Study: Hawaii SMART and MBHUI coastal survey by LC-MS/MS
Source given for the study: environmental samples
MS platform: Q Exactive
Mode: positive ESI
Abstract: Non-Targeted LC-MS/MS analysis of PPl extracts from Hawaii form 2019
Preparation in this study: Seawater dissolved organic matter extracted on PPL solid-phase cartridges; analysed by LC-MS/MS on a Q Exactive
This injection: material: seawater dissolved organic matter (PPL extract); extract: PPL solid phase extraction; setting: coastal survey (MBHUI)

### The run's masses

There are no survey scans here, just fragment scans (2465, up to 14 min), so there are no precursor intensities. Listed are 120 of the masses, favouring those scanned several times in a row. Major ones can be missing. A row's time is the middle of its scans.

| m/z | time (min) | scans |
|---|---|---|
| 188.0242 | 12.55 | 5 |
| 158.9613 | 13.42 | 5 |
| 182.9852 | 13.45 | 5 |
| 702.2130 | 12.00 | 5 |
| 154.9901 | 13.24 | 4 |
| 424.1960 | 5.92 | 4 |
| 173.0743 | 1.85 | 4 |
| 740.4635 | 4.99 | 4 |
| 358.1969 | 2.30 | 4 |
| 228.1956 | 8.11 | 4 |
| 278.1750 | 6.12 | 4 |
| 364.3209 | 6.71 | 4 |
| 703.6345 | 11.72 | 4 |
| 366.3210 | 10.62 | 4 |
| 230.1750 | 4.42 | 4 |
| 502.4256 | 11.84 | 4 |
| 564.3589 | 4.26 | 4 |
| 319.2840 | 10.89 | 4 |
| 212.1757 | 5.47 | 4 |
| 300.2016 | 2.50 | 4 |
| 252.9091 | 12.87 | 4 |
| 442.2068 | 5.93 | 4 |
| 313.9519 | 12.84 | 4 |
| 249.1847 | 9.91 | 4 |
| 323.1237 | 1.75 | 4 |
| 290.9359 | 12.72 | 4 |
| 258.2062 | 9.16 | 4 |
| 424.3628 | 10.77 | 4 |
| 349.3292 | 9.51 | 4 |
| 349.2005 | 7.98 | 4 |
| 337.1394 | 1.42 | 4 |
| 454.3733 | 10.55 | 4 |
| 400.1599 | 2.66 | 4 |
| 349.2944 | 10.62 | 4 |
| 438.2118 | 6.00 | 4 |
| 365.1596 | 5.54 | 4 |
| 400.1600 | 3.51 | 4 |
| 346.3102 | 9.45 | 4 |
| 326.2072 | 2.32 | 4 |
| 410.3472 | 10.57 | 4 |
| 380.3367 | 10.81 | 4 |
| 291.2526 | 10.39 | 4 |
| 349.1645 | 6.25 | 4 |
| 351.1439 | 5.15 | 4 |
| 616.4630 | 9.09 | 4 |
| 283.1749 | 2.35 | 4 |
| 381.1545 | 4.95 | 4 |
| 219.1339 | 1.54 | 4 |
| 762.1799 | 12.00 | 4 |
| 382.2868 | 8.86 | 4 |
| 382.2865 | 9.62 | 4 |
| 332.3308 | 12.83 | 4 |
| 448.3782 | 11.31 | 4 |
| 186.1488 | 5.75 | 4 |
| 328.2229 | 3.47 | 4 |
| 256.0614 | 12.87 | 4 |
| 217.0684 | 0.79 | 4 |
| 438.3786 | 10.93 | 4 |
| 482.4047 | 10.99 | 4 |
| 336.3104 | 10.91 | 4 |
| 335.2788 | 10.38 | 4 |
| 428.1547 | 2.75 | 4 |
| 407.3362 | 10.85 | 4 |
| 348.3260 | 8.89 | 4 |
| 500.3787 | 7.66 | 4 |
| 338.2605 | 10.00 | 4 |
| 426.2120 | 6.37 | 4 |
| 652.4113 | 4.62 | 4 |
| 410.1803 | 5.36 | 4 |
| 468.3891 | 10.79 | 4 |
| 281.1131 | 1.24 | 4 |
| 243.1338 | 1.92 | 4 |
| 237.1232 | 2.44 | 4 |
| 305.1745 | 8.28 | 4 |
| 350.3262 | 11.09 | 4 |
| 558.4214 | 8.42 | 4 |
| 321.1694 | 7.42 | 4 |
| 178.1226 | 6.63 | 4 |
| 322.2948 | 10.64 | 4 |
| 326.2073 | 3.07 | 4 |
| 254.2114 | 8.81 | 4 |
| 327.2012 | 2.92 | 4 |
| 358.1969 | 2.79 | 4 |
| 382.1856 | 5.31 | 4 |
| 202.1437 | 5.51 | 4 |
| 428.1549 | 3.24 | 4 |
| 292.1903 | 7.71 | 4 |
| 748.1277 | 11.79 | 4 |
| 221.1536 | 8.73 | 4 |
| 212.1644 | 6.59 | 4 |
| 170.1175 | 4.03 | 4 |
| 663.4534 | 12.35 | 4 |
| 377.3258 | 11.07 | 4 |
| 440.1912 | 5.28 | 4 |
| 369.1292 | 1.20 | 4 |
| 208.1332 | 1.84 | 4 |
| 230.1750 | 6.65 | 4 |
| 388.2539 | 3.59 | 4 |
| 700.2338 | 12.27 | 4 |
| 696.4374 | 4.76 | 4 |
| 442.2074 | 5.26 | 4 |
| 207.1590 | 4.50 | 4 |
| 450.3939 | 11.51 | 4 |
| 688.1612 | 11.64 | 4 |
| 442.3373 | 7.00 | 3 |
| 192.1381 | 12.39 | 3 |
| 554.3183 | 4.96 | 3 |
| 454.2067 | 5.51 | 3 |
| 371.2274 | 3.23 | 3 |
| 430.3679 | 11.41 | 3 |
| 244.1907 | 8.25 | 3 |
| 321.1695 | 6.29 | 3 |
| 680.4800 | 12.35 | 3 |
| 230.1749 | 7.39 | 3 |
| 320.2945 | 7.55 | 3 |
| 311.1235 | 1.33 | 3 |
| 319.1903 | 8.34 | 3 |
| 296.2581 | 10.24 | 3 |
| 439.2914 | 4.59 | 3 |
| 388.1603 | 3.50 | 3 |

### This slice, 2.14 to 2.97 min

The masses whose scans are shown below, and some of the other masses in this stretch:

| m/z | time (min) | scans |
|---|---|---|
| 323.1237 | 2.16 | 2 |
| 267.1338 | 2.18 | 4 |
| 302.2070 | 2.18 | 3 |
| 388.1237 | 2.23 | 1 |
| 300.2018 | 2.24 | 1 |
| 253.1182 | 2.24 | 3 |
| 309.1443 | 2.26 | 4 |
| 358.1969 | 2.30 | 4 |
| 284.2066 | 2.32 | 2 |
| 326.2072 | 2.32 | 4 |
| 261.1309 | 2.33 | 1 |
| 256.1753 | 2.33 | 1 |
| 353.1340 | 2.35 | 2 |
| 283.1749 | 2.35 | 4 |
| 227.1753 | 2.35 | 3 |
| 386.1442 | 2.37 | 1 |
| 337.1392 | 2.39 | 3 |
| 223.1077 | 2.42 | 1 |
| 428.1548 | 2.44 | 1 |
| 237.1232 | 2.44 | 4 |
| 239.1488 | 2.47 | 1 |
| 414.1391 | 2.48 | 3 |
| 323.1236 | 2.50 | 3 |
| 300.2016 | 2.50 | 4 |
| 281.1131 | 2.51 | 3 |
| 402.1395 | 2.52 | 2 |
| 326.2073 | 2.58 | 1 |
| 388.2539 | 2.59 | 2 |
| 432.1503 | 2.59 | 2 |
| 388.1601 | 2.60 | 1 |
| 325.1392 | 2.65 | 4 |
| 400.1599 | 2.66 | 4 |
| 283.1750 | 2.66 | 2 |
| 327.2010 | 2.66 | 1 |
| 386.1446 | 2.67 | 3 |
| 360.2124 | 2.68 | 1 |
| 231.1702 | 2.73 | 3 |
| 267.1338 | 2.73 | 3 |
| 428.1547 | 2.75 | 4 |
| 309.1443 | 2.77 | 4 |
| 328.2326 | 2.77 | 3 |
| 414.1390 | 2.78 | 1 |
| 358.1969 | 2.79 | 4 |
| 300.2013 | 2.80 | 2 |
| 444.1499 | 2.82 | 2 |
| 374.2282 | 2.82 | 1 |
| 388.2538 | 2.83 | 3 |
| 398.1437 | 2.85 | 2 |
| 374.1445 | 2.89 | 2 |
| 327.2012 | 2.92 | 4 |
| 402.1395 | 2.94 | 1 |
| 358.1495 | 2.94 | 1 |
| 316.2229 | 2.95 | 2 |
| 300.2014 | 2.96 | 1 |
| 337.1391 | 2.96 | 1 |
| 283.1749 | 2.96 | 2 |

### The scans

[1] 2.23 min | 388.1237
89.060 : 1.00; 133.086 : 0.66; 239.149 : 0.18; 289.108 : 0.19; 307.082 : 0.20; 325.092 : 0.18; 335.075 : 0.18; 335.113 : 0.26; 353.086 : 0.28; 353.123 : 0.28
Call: Likely formula C16H18O10 ([M+NH4]+, ion C16H22NO10+).
Annotated peaks:
89.060: C4H9O2+
133.086: C6H13O3+
307.082: C15H15O7+
325.092: C15H17O8+

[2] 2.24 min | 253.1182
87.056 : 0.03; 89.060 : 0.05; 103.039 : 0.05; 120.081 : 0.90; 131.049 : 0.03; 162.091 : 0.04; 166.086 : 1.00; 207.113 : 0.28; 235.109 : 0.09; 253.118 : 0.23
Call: [M+H]+ of C12H16N2O4: Ser-phe, NC(CO)C(=O)NC(Cc1ccccc1)C(=O)O, or an isomer much like it. Class: Carboxylic acids and derivatives.
Annotated peaks:
89.060: C4H9O2+
103.039: C4H7O3+
120.081: C8H10N+
162.091: C10H12NO+
166.086: C9H12NO2+
207.113: C11H15N2O2+
235.109: C12H15N2O3+
253.118: C12H17N2O4+ precursor

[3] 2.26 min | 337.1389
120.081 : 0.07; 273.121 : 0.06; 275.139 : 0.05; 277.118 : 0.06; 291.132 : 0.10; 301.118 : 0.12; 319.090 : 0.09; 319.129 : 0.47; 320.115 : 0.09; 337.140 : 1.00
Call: Tentative composition C16H21N2O6+.

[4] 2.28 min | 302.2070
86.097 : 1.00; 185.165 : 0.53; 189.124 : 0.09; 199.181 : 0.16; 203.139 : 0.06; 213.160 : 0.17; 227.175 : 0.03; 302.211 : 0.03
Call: Likely formula C14H27N3O4 ([M+H]+, ion C14H28N3O4+). Class: Polypeptides.
Annotated peaks:
86.097: C5H12N+
185.165: C10H21N2O+
189.124: C8H17N2O3+
199.181: C11H23N2O+
203.139: C9H19N2O3+
213.160: C11H21N2O2+
302.211: C14H28N3O4+ precursor

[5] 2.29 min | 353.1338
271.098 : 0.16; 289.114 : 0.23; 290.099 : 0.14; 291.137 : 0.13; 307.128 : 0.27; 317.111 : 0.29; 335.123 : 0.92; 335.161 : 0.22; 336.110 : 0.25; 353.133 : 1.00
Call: Tentative composition C16H21N2O7+.

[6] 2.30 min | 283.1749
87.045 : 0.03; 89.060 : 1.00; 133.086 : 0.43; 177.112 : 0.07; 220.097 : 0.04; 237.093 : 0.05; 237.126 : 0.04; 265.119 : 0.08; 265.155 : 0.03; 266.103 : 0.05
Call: [M+H]+ of C12H26O7, probably Hexaethylene glycol, OCCOCCOCCOCCOCCOCCO. Class: Organooxygen compounds.
Chance of each structure for C12H26O7 [M+H]+:
Hexaethylene glycol, OCCOCCOCCOCCOCCOCCO: 82%
not listed: 18%
Annotated peaks:
89.060: C4H9O2+
133.086: C6H13O3+
177.112: C8H17O4+

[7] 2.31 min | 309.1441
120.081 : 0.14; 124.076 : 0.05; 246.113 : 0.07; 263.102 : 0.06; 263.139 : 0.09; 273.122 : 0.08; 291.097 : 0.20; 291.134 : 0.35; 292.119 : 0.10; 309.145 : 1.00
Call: Likely formula C15H20N2O5 ([M+H]+, ion C15H21N2O5+).

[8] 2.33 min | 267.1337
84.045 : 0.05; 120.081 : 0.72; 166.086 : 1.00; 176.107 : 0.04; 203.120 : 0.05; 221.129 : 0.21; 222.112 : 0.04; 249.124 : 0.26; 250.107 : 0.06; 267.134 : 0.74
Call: [M+H]+ of C13H18N2O4; probably H-Thr-Phe-OH, CC(O)C(N)C(=O)NC(Cc1ccccc1)C(=O)O or a near isomer. Class: Carboxylic acids and derivatives.
Annotated peaks:
84.045: C4H6NO+
120.081: C8H10N+
166.086: C9H12NO2+
221.129: C12H17N2O2+
249.124: C13H17N2O3+
267.134: C13H19N2O4+ precursor

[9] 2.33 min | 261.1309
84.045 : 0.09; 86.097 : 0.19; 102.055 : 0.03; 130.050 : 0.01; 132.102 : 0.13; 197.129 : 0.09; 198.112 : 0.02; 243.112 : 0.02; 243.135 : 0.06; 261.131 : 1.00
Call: Small ions: 132.102 C6H14NO2+, 102.055 C4H8NO2+, 86.097 C5H12N+, 84.045 C4H6NO+. Formula: undetermined. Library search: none.

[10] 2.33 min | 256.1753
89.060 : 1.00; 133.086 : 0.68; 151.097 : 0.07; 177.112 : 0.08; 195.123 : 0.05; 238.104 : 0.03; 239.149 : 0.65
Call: pentaethylene glycol, OCCOCCOCCOCCOCCO; C10H22O6, [M+NH4]+. No standard was run. Class: Organooxygen compounds.
Chance of each structure for C10H22O6 [M+NH4]+:
pentaethylene glycol, OCCOCCOCCOCCOCCO: 91%
not listed: 9%
Annotated peaks:
89.060: C4H9O2+
133.086: C6H13O3+
151.097: C6H15O4+
177.112: C8H17O4+
195.123: C8H19O5+
239.149: C10H23O6+

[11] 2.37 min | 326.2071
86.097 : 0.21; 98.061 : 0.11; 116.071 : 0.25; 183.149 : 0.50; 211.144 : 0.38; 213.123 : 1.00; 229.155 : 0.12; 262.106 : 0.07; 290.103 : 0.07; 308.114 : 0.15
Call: Tentatively Ile-Pro-Pro, CCC(C)C(N)C(=O)N1CCCC1C(=O)N1CCCC1C(=O)O or a related isomer (C16H27N3O4, [M+H]+). Class: Polypeptides.
Chance of each structure for C16H27N3O4 [M+H]+:
Ile-Pro-Pro, CCC(C)C(N)C(=O)N1CCCC1C(=O)N1CCCC1C(=O)O: 21%
Leu-Pro-Pro, CC(C)CC(N)C(=O)N1CCCC1C(=O)N1CCCC1C(=O)O: 21%
not listed: 58%
Annotated peaks:
86.097: C5H12N+
98.061: C5H8NO+
116.071: C5H10NO2+
183.149: C10H19N2O+
211.144: C11H19N2O2+
213.123: C10H17N2O3+
229.155: C11H21N2O3+

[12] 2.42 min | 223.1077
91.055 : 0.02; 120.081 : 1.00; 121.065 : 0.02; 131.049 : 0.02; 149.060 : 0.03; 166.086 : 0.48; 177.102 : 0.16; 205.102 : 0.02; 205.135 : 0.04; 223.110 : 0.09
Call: Level 2: Glycyl-L-phenylalanine | C11H14N2O3 | [M+H]+ | NCC(=O)NC(Cc1ccccc1)C(=O)O. Belongs to Organic acids and derivatives / Carboxylic acids and derivatives.
Annotated peaks:
120.081: C8H10N+ phenylalanine immonium
131.049: C9H7O+
149.060: C9H9O2+
166.086: C9H12NO2+
177.102: C10H13N2O+
223.110: C11H15N2O3+ precursor

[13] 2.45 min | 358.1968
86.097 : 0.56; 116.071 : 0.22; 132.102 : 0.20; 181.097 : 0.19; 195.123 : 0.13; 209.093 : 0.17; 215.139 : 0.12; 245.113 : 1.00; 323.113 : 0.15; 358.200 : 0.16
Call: Tentatively Ile-Pro-Glu, CCC(C)C(N)C(=O)N1CCCC1C(=O)NC(CCC(=O)O)C(=O)O or a related isomer (C16H27N3O6, [M+H]+).
Chance of each structure for C16H27N3O6 [M+H]+:
Ile-Pro-Glu, CCC(C)C(N)C(=O)N1CCCC1C(=O)NC(CCC(=O)O)C(=O)O: 14%
Leu-Pro-Glu, CC(C)CC(N)C(=O)N1CCCC1C(=O)NC(CCC(=O)O)C(=O)O: 14%
not listed: 72%
Annotated peaks:
86.097: C5H12N+
116.071: C5H10NO2+
132.102: C6H14NO2+
181.097: C9H13N2O2+
195.123: C8H19O5+
209.093: C10H13N2O3+
215.139: C10H19N2O3+
245.113: C10H17N2O5+
358.200: C16H28N3O6+ precursor

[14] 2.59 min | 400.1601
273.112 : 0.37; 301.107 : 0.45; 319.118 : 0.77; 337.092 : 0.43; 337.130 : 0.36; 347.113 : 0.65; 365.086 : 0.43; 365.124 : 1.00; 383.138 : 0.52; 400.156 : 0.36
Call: Composition C18H26NO9+; not identified further.
Annotated peaks:
273.112: C16H17O4+
301.107: C17H17O5+
319.118: C17H19O6+
337.092: C16H17O8+
337.130: C17H21O7+
347.113: C18H19O7+
365.124: C18H21O8+

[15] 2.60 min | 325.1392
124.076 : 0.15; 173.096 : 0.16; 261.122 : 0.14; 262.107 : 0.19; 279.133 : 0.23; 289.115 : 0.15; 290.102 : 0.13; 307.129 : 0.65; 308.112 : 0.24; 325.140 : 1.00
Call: Composition C15H21N2O6+; not identified further.
Annotated peaks:
124.076: C7H10NO+
173.096: C12H13O+
262.107: C14H16NO4+
290.102: C15H16NO5+
307.129: C15H19N2O5+
325.140: C15H21N2O6+ precursor

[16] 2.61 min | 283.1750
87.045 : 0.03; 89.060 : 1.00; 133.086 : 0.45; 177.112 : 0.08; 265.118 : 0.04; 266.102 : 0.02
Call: [M+H]+, C12H26O7, OCCOCCOCCOCCOCCOCCO, Hexaethylene glycol [level 2]. Class: Organic oxygen compounds > Organooxygen compounds.
Annotated peaks:
87.045: C4H7O2+
89.060: C4H9O2+
133.086: C6H13O3+
177.112: C8H17O4+

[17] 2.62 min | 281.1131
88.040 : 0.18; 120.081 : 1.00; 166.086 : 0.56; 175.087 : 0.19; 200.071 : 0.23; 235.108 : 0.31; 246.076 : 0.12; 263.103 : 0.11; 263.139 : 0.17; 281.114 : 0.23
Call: [M+H]+ of Asp-Phe (C13H16N2O5); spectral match. NC(CC(=O)O)C(=O)NC(Cc1ccccc1)C(=O)O. (Carboxylic acids and derivatives).
Annotated peaks:
88.040: C3H6NO2+
120.081: C8H10N+ phenylalanine immonium
166.086: C9H12NO2+
175.087: C10H11N2O+
200.071: C12H10NO2+
235.108: C12H15N2O3+
246.076: C13H12NO4+
263.103: C13H15N2O4+
281.114: C13H17N2O5+ precursor

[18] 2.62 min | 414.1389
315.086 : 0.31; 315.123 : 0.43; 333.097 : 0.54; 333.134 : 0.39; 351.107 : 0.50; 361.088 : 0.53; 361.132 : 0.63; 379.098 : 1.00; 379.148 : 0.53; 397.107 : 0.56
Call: Likely formula C18H20O10 ([M+NH4]+, ion C18H24NO10+).

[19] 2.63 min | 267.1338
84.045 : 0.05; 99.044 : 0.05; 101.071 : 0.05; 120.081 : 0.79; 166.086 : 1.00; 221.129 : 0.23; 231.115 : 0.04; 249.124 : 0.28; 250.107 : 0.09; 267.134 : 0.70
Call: Likely formula C13H18N2O4 ([M+H]+, ion C13H19N2O4+). Class: Carboxylic acids and derivatives.
Annotated peaks:
84.045: C4H6NO+
99.044: C5H7O2+
101.071: C4H9N2O+
120.081: C8H10N+
166.086: C9H12NO2+
221.129: C12H17N2O2+
249.124: C13H17N2O3+
250.107: C13H16NO4+
267.134: C13H19N2O4+ precursor

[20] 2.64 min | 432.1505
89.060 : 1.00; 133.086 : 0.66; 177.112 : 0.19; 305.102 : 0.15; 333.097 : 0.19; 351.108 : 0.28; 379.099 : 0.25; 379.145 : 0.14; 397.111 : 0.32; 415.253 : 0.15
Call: Likely formula C18H22O11 ([M+NH4]+, ion C18H26NO11+).
Annotated peaks:
89.060: C4H9O2+
133.086: C6H13O3+
177.112: C8H17O4+
305.102: C16H17O6+
333.097: C17H17O7+
351.108: C17H19O8+

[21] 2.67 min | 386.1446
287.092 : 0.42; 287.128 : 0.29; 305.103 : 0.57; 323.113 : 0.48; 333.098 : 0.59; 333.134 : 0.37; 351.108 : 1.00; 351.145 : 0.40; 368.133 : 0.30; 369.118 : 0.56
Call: Likely formula C17H20O9 ([M+NH4]+, ion C17H24NO9+).
Annotated peaks:
287.092: C16H15O5+
305.103: C16H17O6+
323.113: C16H19O7+
333.098: C17H17O7+
351.108: C17H19O8+
369.118: C17H21O9+

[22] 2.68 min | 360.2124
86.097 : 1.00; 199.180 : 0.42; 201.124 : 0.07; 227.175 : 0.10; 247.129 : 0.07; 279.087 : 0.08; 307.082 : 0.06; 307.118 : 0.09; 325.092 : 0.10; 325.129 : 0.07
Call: Likely formula C16H29N3O6 ([M+H]+, ion C16H30N3O6+).
Chance of each structure for C16H29N3O6 [M+H]+:
Leu-Asp-Leu, CC(C)CC(N)C(=O)NC(CC(=O)O)C(=O)NC(CC(C)C)C(=O)O: 14%
Leu-Leu-Asp, CC(C)CC(N)C(=O)NC(CC(C)C)C(=O)NC(CC(=O)O)C(=O)O: 13%
Ile-Leu-Asp, CCC(C)C(N)C(=O)NC(CC(C)C)C(=O)NC(CC(=O)O)C(=O)O: 8%
Leu-Ile-Asp, CCC(C)C(NC(=O)C(N)CC(C)C)C(=O)NC(CC(=O)O)C(=O)O: 7%
Leu-Asp-Ile, CCC(C)C(NC(=O)C(CC(=O)O)NC(=O)C(N)CC(C)C)C(=O)O: 6%
not listed: 52%
Annotated peaks:
86.097: C5H12N+
199.180: C11H23N2O+
201.124: C9H17N2O3+
227.175: C12H23N2O2+
247.129: C10H19N2O5+

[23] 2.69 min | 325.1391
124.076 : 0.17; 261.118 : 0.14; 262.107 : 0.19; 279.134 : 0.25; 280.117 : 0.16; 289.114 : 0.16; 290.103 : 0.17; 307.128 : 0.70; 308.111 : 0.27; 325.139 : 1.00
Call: Composition C15H21N2O6+; not identified further.
Annotated peaks:
124.076: C7H10NO+
290.103: C15H16NO5+
325.139: C15H21N2O6+ precursor

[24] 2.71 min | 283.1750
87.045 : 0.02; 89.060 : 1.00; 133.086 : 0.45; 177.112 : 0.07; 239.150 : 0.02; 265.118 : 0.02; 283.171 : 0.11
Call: C12H26O7, seen as [M+H]+. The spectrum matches Hexaethylene glycol, OCCOCCOCCOCCOCCOCCO (MSI level 2). Belongs to Organooxygen compounds.
Annotated peaks:
87.045: C4H7O2+
89.060: C4H9O2+
133.086: C6H13O3+
177.112: C8H17O4+
239.150: C10H23O6+

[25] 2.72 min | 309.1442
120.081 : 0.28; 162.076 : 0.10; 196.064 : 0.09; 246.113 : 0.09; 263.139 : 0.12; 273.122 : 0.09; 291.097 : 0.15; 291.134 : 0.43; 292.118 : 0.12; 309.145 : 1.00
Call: Likely formula C15H20N2O5 ([M+H]+, ion C15H21N2O5+).
Annotated peaks:
120.081: C8H10N+
162.076: C6H12NO4+
196.064: C12H8N2O+•
246.113: C14H16NO3+
292.118: C15H18NO5+
309.145: C15H21N2O5+ precursor

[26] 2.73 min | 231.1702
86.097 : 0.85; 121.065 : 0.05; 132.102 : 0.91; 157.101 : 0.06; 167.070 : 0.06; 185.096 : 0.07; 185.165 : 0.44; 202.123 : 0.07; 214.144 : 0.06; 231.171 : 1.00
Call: Likely formula C11H22N2O3 ([M+H]+, ion C11H23N2O3+). Class: Carboxylic acids and derivatives.
Chance of each structure for C11H22N2O3 [M+H]+:
Valylleucine, CC(C)CC(NC(=O)C(N)C(C)C)C(=O)O: 25%
ValylIsoleucine, CCC(C)C(NC(=O)C(N)C(C)C)C(=O)O: 11%
Leucylvaline, CC(C)CC(N)C(=O)NC(C(=O)O)C(C)C: 4%
not listed: 60%
Annotated peaks:
86.097: C5H12N+
121.065: C8H9O+
132.102: C6H14NO2+
185.165: C10H21N2O+
214.144: C11H20NO3+
231.171: C11H23N2O3+ precursor

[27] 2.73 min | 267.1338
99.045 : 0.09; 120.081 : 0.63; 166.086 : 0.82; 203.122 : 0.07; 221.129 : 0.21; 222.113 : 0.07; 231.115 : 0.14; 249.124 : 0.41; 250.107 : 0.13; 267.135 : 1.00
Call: Likely formula C13H18N2O4 ([M+H]+, ion C13H19N2O4+). Class: Carboxylic acids and derivatives.
Annotated peaks:
99.045: C5H7O2+
120.081: C8H10N+
166.086: C9H12NO2+
221.129: C12H17N2O2+
222.113: C12H16NO3+
249.124: C13H17N2O3+
267.135: C13H19N2O4+ precursor

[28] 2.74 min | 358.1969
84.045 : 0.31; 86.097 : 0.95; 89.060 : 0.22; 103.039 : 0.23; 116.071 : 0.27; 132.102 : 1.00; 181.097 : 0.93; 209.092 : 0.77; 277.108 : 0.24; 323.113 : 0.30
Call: Likely formula C16H27N3O6 ([M+H]+, ion C16H28N3O6+).
Annotated peaks:
84.045: C4H6NO+
86.097: C5H12N+
89.060: C4H9O2+
103.039: C4H7O3+
116.071: C5H10NO2+
132.102: C6H14NO2+
181.097: C9H13N2O2+
209.092: C10H13N2O3+

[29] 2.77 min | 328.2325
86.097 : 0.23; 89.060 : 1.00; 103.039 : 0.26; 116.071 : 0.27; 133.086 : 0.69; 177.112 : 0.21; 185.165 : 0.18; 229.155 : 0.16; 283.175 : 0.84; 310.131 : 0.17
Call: Tentative composition C14H34NO7+. Class: Organooxygen compounds.
Annotated peaks:
89.060: C4H9O2+
103.039: C4H7O3+
133.086: C6H13O3+
177.112: C8H17O4+
283.175: C12H27O7+

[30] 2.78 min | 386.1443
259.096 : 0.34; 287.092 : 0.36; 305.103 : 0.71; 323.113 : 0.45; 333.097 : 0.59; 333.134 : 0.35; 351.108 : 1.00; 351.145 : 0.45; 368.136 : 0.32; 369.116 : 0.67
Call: Composition C17H24NO9+; not identified further.
Annotated peaks:
287.092: C16H15O5+
305.103: C16H17O6+
323.113: C16H19O7+
333.097: C17H17O7+
351.108: C17H19O8+
368.136: C17H22NO8+

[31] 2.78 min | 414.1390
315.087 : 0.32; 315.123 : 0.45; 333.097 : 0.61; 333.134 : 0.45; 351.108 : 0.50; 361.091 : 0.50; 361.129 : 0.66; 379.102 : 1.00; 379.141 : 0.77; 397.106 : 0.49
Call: Composition C18H24NO10+; not identified further.
Annotated peaks:
315.087: C17H15O6+
333.097: C17H17O7+
351.108: C17H19O8+
379.102: C18H19O9+

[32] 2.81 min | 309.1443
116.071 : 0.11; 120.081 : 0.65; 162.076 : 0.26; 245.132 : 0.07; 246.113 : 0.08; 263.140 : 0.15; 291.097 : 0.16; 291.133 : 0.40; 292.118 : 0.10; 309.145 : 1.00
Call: Likely formula C15H20N2O5 ([M+H]+, ion C15H21N2O5+). Class: Carboxylic acids and derivatives.
Annotated peaks:
116.071: C5H10NO2+
120.081: C8H10N+
162.076: C6H12NO4+
246.113: C14H16NO3+
263.140: C14H19N2O3+
292.118: C15H18NO5+
309.145: C15H21N2O5+ precursor

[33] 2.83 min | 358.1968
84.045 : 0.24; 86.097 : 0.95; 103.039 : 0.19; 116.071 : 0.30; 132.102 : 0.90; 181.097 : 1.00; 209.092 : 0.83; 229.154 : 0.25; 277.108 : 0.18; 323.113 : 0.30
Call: Likely formula C16H27N3O6 ([M+H]+, ion C16H28N3O6+).
Annotated peaks:
84.045: C4H6NO+
86.097: C5H12N+
103.039: C4H7O3+
116.071: C5H10NO2+
132.102: C6H14NO2+
181.097: C9H13N2O2+
209.092: C10H13N2O3+
229.154: C11H21N2O3+

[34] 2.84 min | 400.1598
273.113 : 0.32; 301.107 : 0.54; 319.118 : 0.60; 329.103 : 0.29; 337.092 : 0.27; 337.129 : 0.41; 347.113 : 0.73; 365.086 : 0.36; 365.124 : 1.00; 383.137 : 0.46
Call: Composition C18H26NO9+; not identified further.
Annotated peaks:
273.113: C16H17O4+
301.107: C17H17O5+
319.118: C17H19O6+
329.103: C18H17O6+
337.092: C16H17O8+
337.129: C17H21O7+
347.113: C18H19O7+
365.124: C18H21O8+

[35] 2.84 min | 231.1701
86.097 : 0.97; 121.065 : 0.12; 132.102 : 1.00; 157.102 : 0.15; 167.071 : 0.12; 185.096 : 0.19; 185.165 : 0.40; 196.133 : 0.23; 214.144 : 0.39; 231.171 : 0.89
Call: Likely formula C11H22N2O3 ([M+H]+, ion C11H23N2O3+). Class: Carboxylic acids and derivatives.
Annotated peaks:
86.097: C5H12N+
121.065: C8H9O+
132.102: C6H14NO2+
185.165: C10H21N2O+
196.133: C11H18NO2+
214.144: C11H20NO3+
231.171: C11H23N2O3+ precursor

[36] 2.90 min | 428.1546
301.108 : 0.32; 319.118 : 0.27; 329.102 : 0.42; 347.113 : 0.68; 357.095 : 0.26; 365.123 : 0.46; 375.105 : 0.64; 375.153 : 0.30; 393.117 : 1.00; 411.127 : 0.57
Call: Composition C19H26NO10+; not identified further.
Annotated peaks:
301.108: C17H17O5+
319.118: C17H19O6+
329.102: C18H17O6+
347.113: C18H19O7+
365.123: C18H21O8+
375.153: C16H25NO9+•

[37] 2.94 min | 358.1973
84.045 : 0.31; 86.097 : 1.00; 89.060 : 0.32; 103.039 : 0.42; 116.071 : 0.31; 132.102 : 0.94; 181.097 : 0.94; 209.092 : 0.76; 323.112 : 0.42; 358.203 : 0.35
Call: Likely formula C16H27N3O6 ([M+H]+, ion C16H28N3O6+).
Annotated peaks:
84.045: C4H6NO+
86.097: C5H12N+
89.060: C4H9O2+
103.039: C4H7O3+
116.071: C5H10NO2+
132.102: C6H14NO2+
181.097: C9H13N2O2+
209.092: C10H13N2O3+

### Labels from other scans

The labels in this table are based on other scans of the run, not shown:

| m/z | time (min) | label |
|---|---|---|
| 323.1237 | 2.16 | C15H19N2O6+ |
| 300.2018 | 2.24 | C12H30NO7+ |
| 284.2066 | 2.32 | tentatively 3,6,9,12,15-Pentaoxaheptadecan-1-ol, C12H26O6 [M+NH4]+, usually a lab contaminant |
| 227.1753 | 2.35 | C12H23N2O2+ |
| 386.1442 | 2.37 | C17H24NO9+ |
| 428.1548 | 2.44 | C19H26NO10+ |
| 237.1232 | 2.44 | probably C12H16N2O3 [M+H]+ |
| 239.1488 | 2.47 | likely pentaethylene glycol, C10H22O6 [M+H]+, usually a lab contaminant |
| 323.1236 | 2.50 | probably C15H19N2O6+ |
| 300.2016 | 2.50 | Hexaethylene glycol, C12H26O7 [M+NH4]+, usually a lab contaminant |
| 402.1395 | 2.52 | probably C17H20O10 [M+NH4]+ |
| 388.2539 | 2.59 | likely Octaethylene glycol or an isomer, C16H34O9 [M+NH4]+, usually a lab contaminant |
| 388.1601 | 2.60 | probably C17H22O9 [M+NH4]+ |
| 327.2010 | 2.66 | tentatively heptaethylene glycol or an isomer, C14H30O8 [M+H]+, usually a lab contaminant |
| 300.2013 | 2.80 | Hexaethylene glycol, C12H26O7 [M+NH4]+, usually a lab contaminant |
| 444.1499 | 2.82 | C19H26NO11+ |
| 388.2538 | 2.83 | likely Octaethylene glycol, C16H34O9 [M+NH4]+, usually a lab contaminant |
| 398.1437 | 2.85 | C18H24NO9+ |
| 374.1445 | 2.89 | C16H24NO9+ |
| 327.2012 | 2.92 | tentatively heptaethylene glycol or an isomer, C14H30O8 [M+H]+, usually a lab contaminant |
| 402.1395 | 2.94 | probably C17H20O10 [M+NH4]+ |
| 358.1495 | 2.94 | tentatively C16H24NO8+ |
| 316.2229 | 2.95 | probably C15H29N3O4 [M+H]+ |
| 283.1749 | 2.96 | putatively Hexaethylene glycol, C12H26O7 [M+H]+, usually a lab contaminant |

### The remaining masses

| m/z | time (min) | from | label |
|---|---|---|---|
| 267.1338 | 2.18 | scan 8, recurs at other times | likely H-Thr-Phe-OH or an isomer, C13H18N2O4 [M+H]+ (perhaps background, or a peak's tail) |
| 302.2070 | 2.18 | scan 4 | probably C14H27N3O4 [M+H]+ |
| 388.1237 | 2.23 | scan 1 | probably C16H18O10 [M+NH4]+ |
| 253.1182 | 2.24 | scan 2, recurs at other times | Ser-phe or an isomer, C12H16N2O4 [M+H]+ (perhaps background, or a peak's tail) |
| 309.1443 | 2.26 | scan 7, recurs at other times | probably C15H20N2O5 [M+H]+ (perhaps background, or a peak's tail) |
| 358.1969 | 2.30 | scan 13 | tentatively Ile-Pro-Glu or an isomer, C16H27N3O6 [M+H]+ |
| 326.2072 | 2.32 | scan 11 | tentatively Ile-Pro-Pro or an isomer, C16H27N3O4 [M+H]+ |
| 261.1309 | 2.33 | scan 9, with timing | probably [M+Na]+ of the molecule that gives 256.1753 (pentaethylene glycol), usually a lab contaminant |
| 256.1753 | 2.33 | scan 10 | pentaethylene glycol, C10H22O6 [M+NH4]+, usually a lab contaminant |
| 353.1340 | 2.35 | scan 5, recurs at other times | tentatively C16H21N2O7+ (perhaps background, or a peak's tail) |
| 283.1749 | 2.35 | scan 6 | likely Hexaethylene glycol, C12H26O7 [M+H]+, usually a lab contaminant |
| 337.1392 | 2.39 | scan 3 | tentatively C16H21N2O6+ |
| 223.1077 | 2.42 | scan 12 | putatively Glycyl-L-phenylalanine, C11H14N2O3 [M+H]+ |
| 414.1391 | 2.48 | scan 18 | probably C18H20O10 [M+NH4]+ |
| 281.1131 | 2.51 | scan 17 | putatively Asp-Phe, C13H16N2O5 [M+H]+ |
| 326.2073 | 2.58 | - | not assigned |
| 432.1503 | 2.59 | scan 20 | probably C18H22O11 [M+NH4]+ |
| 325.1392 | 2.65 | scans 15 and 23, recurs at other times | C15H21N2O6+ (perhaps background, or a peak's tail) |
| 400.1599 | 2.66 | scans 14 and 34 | C18H26NO9+ |
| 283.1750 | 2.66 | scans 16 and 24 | putatively Hexaethylene glycol, C12H26O7 [M+H]+, usually a lab contaminant |
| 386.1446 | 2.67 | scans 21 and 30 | probably C17H20O9 [M+NH4]+ |
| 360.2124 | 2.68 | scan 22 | probably C16H29N3O6 [M+H]+ |
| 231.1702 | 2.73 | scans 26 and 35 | probably C11H22N2O3 [M+H]+ |
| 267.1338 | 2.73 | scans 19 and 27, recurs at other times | probably C13H18N2O4 [M+H]+ (perhaps background, or a peak's tail) |
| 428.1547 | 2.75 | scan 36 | C19H26NO10+ |
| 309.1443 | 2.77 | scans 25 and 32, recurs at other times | probably C15H20N2O5 [M+H]+ (perhaps background, or a peak's tail) |
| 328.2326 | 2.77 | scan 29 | tentatively C14H34NO7+, in a PEG-type series, so probably a contaminant |
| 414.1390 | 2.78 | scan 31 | C18H24NO10+ |
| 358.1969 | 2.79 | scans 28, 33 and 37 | probably C16H27N3O6 [M+H]+ |
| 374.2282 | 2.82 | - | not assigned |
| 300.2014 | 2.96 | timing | probably [M+NH4]+ of the molecule that gives 283.1749 (putatively Hexaethylene glycol), usually a lab contaminant |
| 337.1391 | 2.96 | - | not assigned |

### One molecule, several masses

- At 2.33 min, 2 masses probably come from one molecule, pentaethylene glycol (C10H22O6), usually a lab contaminant: 256.1753 [M+NH4]+ and 261.1309 [M+Na]+.
- At 2.96 min, 2 masses probably come from one molecule, putatively Hexaethylene glycol (C12H26O7), usually a lab contaminant: 283.1749 [M+H]+ and 300.2014 [M+NH4]+.